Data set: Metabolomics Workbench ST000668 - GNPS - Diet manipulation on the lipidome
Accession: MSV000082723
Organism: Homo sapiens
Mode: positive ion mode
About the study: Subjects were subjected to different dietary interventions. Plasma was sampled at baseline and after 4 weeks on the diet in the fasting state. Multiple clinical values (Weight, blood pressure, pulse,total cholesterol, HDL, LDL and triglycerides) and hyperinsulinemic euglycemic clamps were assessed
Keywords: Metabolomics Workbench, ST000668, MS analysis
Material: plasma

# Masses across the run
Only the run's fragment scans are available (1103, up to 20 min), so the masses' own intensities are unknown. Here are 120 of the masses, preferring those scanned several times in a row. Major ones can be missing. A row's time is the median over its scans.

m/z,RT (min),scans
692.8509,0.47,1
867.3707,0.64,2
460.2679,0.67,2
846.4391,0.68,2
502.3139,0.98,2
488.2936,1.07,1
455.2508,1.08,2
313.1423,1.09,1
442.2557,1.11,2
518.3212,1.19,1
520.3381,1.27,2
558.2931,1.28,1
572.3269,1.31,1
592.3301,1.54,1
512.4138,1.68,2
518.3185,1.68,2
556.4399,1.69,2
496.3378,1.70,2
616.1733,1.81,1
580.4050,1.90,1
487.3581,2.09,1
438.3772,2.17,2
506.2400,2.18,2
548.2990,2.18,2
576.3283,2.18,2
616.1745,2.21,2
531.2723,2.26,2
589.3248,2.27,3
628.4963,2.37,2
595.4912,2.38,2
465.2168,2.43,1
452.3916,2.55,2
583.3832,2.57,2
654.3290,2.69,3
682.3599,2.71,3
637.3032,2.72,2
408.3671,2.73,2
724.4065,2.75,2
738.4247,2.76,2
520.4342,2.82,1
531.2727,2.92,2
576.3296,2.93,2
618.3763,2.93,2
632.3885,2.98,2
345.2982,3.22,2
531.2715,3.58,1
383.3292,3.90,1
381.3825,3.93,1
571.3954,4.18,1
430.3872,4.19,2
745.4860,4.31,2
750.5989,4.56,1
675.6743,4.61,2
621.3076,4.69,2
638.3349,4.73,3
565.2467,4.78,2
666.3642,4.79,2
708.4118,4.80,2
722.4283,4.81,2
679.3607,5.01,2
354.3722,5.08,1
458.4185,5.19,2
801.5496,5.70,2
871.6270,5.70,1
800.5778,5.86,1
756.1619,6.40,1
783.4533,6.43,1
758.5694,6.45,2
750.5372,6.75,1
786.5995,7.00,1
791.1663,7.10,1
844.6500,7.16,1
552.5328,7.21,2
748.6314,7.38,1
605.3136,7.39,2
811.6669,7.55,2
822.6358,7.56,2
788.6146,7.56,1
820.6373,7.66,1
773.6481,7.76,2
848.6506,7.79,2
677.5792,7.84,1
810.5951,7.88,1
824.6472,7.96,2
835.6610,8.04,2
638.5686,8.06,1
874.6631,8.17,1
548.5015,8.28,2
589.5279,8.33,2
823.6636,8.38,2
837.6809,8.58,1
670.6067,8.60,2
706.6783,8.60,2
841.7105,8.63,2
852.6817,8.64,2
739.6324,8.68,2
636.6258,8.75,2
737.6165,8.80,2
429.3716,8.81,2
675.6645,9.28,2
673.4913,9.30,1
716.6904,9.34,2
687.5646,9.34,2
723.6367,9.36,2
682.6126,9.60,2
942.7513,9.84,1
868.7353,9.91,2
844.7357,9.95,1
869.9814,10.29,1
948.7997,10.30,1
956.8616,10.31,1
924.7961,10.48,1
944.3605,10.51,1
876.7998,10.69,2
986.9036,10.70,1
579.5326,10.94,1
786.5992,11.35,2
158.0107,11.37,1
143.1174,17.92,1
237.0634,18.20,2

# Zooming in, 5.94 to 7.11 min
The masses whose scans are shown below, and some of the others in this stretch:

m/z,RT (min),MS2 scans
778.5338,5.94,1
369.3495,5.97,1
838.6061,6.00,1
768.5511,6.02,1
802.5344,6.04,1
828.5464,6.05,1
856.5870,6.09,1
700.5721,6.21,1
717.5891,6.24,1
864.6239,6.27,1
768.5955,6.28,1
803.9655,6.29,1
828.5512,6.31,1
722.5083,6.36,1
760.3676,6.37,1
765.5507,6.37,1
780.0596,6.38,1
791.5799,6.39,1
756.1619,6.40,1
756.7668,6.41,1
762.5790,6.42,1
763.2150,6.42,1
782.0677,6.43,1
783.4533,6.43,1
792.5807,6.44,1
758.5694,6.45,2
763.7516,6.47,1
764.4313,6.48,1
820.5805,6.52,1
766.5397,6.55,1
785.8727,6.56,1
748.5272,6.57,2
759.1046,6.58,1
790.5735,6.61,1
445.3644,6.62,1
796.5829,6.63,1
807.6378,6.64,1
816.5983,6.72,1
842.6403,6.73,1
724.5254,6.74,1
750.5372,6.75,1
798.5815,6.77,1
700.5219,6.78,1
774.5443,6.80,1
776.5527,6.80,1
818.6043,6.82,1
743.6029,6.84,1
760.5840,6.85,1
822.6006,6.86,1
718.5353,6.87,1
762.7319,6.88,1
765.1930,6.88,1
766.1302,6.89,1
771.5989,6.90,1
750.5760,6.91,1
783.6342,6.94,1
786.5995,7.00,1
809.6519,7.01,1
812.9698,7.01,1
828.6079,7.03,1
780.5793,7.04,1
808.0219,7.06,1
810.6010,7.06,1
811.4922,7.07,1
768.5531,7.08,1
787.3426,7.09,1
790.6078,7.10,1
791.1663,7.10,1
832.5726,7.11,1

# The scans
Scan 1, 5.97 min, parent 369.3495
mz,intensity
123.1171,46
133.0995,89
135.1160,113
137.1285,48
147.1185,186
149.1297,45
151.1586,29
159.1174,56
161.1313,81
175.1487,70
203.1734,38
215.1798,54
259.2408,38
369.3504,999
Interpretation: Composition C27H45+; not identified further.

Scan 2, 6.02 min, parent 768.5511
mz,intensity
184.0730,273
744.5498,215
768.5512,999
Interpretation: Likely formula C43H78NO8P ([M+H]+, ion C43H79NO8P+). Likely class: Glycerophospholipids.
Peak assignments: 768.5512 C43H79NO8P+ (precursor) | 184.0730 C5H15NO4P+

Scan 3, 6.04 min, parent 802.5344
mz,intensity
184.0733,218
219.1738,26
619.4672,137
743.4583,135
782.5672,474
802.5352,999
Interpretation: Tentative composition C46H77NO8P+.

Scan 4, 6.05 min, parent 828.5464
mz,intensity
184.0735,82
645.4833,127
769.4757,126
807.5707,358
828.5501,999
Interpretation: Tentative composition C46H80NNaO8P+.

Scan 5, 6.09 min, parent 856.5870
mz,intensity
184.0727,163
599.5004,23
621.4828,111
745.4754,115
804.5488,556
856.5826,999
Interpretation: A weak lead: PC 42:9, C50H82NO8P, [M+H]+. A better scan would help confirm this.
Peak assignments: 856.5826 C50H83NO8P+ (precursor) | 804.5488 C46H79NO8P+ (loss of C4H4) | 745.4754 C43H70O8P+ | 621.4828 C34H70O7P+ | 599.5004 C39H67O4+ | 184.0727 C5H15NO4P+

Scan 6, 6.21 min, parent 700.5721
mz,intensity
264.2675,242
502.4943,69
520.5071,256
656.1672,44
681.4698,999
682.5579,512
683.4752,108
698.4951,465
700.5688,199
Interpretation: Composition C40H78NO8+; not identified further. Some main peaks are unassigned, so the spectrum may be mixed.

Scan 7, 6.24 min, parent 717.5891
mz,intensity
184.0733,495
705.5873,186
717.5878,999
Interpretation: Fragments are those of a sphingomyelin. Mass fits SM 35:1;O2, C40H81N2O6P, as [M+H]+.
Peak assignments: 717.5878 C40H82N2O6P+ (precursor) | 184.0733 C5H15NO4P+

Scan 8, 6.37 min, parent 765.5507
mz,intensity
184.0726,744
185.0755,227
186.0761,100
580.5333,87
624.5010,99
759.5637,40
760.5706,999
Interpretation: Tentative composition C43H78N2O7P+.

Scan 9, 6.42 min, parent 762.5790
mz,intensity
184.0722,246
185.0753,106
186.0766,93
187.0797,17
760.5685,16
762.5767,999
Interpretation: Tentative composition C43H82NNaO6P+. Another ion of the same compound would help confirm this.

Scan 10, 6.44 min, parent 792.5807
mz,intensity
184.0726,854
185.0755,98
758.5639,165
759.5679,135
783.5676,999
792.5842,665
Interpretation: Composition C46H83NO7P+; not identified further.

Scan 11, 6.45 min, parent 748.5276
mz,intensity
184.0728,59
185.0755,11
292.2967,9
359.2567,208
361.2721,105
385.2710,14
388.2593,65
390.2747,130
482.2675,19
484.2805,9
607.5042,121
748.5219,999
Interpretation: Composition C43H75NO7P+; not identified further. Likely class: Glycerophospholipids.
Peak assignments: 748.5219 C43H75NO7P+ (precursor) | 484.2805 C25H43NO6P+ | 482.2675 C25H41NO6P+ | 390.2747 C20H41NO4P+ | 388.2593 C20H39NO4P+ | 361.2721 C23H37O3+ | 359.2567 C23H35O3+ | 184.0728 C5H15NO4P+

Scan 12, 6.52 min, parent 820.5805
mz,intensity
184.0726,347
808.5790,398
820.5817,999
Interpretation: Likely formula C47H82NO8P ([M+H]+, ion C47H83NO8P+). Likely class: Glycerophospholipids.
Peak assignments: 820.5817 C47H83NO8P+ (precursor) | 184.0726 C5H15NO4P+

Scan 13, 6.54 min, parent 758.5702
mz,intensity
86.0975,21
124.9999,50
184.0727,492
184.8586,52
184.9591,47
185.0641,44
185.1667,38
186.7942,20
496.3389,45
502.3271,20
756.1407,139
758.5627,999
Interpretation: Lipid: PC 34:2 (C42H80NO8P, [M+H]+). Sum composition; the individual chains are not resolved.
Peak assignments: 758.5627 C42H81NO8P+ (precursor) | 502.3271 C26H49NO6P+ | 496.3389 C24H51NO7P+ | 184.0727 C5H15NO4P+ | 124.9999 C2H6O4P+

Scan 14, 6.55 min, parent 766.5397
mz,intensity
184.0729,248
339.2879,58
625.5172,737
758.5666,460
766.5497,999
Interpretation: Tentative composition C43H77NO8P+. Likely class: Glycerophospholipids.
Peak assignments: 625.5172 C41H69O4+ | 339.2879 C21H39O3+ | 184.0729 C5H15NO4P+

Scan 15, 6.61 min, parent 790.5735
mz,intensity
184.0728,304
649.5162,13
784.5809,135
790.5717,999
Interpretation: Lipid: PC O-38:7 (C46H80NO7P, [M+H]+). Sum composition; the individual chains are not resolved.
Peak assignments: 790.5717 C46H81NO7P+ (precursor) | 184.0728 C5H15NO4P+

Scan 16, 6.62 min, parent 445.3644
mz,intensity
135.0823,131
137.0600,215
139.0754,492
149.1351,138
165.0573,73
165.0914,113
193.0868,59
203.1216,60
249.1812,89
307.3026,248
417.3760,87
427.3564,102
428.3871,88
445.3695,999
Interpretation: Composition C29H49O3+; not identified further. A better scan would help confirm this.
Peak assignments: 445.3695 C29H49O3+ (precursor) | 427.3564 C29H47O2+ (loss of H2O) | 193.0868 C11H13O3+ | 165.0914 C10H13O2+ | 139.0754 C8H11O2+ | 137.0600 C8H9O2+

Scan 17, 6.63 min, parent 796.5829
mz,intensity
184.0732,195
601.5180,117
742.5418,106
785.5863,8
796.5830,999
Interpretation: Tentative composition C45H83NO8P+. Likely class: Glycerophospholipids.
Peak assignments: 796.5830 C45H83NO8P+ (precursor) | 742.5418 C41H77NO8P+ (loss of C4H6) | 601.5180 C39H69O4+ | 184.0732 C5H15NO4P+

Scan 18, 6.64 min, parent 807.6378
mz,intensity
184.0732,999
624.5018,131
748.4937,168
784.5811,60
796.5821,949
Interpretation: Likely formula C47H87N2O6P ([M+H]+, ion C47H88N2O6P+). A better scan would help confirm this.
Peak assignments: 624.5018 C36H69N2O4P+• | 184.0732 C5H15NO4P+

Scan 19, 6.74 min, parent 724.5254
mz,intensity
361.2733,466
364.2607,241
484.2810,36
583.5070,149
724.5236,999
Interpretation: Composition C41H75NO7P+; not identified further. Likely class: Glycerophospholipids.
Peak assignments: 724.5236 C41H75NO7P+ (precursor) | 583.5070 C39H67O3+ | 484.2810 C25H43NO6P+ | 361.2733 C23H37O3+

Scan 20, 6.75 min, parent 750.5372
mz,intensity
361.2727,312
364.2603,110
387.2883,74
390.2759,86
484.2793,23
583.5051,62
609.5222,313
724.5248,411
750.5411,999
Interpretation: Lipid PE O-38:6 (C43H76NO7P, [M+H]+); chains and positions are not fixed.
Peak assignments: 750.5411 C43H77NO7P+ (precursor) | 724.5248 C41H75NO7P+ (loss of C2H2) | 583.5051 C39H67O3+ | 484.2793 C25H43NO6P+ | 390.2759 C20H41NO4P+ | 387.2883 C25H39O3+ | 364.2603 C18H39NO4P+ | 361.2727 C23H37O3+

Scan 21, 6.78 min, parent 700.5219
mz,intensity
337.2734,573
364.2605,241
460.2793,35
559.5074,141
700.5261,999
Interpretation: A weak lead: PE O-34:3, C39H74NO7P, [M+H]+.
Peak assignments: 700.5261 C39H75NO7P+ (precursor) | 559.5074 C37H67O3+ | 460.2793 C23H43NO6P+ | 364.2605 C18H39NO4P+ | 337.2734 C21H37O3+

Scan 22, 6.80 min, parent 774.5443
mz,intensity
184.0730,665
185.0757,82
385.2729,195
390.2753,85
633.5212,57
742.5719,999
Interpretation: Composition C45H77NO7P+; not identified further.

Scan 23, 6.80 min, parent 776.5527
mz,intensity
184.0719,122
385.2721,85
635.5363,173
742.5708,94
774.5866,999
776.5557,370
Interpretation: Tentative composition C45H77NO7P+. The selected precursor is its M+2 isotope peak.

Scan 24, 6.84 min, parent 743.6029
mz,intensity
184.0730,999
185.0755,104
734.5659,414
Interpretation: Lipid: SM 37:2;O2 (C42H83N2O6P, [M+H]+). Only the total of carbons and double bonds is known.
Peak assignments: 184.0730 C5H15NO4P+

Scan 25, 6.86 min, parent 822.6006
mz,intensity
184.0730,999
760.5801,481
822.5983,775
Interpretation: Composition C47H85NO8P+; not identified further. Likely class: Glycerophospholipids.
Peak assignments: 822.5983 C47H85NO8P+ (precursor) | 184.0730 C5H15NO4P+

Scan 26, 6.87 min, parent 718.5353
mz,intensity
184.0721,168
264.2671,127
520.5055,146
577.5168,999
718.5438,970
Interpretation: Level 4: C39H77NO8P+.
Peak assignments: 718.5438 C39H77NO8P+ (precursor) | 577.5168 C37H69O4+ | 520.5055 C34H66NO2+ | 264.2671 C18H34N+ | 184.0721 C5H15NO4P+

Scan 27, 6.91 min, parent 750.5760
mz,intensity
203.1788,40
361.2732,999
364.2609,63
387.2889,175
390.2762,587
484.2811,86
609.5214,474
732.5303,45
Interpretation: Tentative composition C42H82NNaO6P+. Another ion of the same compound would help confirm this.
Peak assignments: 484.2811 C23H44NNaO6P+ | 361.2732 C23H37O3+ | 203.1788 C15H23+

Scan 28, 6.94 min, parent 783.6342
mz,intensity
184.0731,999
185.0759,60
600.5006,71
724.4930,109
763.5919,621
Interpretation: SM 40:3;O2, C45H87N2O6P, [M+H]+; sphingomyelin by its class-specific fragments.
Peak assignments: 184.0731 C5H15NO4P+

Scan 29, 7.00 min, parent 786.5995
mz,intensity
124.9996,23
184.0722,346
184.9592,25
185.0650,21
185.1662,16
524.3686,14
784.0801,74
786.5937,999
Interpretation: PC 36:2, C44H84NO8P, [M+H]+; phosphatidylcholine by its class-specific fragments.
Peak assignments: 786.5937 C44H85NO8P+ (precursor) | 524.3686 C26H55NO7P+ | 184.0722 C5H15NO4P+ | 124.9996 C2H6O4P+

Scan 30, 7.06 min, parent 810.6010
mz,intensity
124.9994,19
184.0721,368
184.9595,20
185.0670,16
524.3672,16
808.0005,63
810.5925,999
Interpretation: Fragments are those of a phosphatidylcholine. Mass fits PC 38:4, C46H84NO8P, as [M+H]+. Sum composition; the individual chains are not resolved.
Peak assignments: 810.5925 C46H85NO8P+ (precursor) | 524.3672 C26H55NO7P+ | 184.0721 C5H15NO4P+ | 124.9994 C2H6O4P+

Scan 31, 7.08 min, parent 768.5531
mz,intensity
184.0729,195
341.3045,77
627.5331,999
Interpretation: Composition C43H79NO8P+; not identified further.
Peak assignments: 627.5331 C41H71O4+ | 341.3045 C21H41O3+ | 184.0729 C5H15NO4P+

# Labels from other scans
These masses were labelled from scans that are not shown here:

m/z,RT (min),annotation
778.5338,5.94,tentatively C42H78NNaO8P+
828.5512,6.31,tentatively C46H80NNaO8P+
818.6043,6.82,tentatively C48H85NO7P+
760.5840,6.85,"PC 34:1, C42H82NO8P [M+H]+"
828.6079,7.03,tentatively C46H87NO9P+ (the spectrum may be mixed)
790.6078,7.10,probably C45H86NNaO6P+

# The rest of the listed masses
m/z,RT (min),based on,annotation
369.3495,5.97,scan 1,probably C27H45+
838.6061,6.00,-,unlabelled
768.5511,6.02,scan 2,probably C43H78NO8P [M+H]+
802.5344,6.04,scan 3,tentatively C46H77NO8P+
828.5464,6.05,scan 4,tentatively C46H80NNaO8P+
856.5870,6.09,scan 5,"tentatively PC 42:9, C50H82NO8P [M+H]+"
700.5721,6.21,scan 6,probably C40H78NO8+ (the spectrum may be mixed)
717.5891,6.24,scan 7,"SM 35:1;O2, C40H81N2O6P [M+H]+"
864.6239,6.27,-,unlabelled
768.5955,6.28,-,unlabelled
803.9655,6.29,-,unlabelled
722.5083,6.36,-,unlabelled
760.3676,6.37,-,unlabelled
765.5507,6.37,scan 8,tentatively C43H78N2O7P+
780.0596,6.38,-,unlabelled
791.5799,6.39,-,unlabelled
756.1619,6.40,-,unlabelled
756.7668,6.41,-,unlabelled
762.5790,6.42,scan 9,tentatively C43H82NNaO6P+
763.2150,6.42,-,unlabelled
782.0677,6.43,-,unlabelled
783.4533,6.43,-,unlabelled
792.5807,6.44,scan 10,probably C46H83NO7P+
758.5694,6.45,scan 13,"PC 34:2, C42H80NO8P [M+H]+"
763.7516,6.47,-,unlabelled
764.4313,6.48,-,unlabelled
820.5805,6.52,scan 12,probably C47H82NO8P [M+H]+
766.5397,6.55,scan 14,tentatively C43H77NO8P+
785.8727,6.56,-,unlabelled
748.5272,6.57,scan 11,C43H75NO7P+
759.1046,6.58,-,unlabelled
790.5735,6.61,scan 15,"PC O-38:7, C46H80NO7P [M+H]+"
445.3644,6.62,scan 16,probably C29H49O3+
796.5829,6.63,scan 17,tentatively C45H83NO8P+
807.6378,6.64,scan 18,probably C47H87N2O6P [M+H]+
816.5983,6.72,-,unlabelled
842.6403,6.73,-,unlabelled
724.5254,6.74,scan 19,C41H75NO7P+
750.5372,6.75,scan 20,"PE O-38:6, C43H76NO7P [M+H]+"
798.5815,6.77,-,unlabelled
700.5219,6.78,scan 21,"tentatively PE O-34:3, C39H74NO7P [M+H]+"
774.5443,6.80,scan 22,probably C45H77NO7P+
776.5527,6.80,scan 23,perhaps an isotope peak of C45H77NO7P+
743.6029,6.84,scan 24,"SM 37:2;O2, C42H83N2O6P [M+H]+"
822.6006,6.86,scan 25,C47H85NO8P+
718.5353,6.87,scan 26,C39H77NO8P+
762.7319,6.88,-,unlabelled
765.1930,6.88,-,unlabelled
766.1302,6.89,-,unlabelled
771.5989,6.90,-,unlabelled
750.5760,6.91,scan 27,tentatively C42H82NNaO6P+
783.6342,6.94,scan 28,"SM 40:3;O2, C45H87N2O6P [M+H]+"
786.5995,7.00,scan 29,"PC 36:2, C44H84NO8P [M+H]+"
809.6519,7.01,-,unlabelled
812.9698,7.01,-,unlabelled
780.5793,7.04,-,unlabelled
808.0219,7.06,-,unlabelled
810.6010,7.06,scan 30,"PC 38:4, C46H84NO8P [M+H]+"
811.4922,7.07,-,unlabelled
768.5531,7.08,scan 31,C43H79NO8P+
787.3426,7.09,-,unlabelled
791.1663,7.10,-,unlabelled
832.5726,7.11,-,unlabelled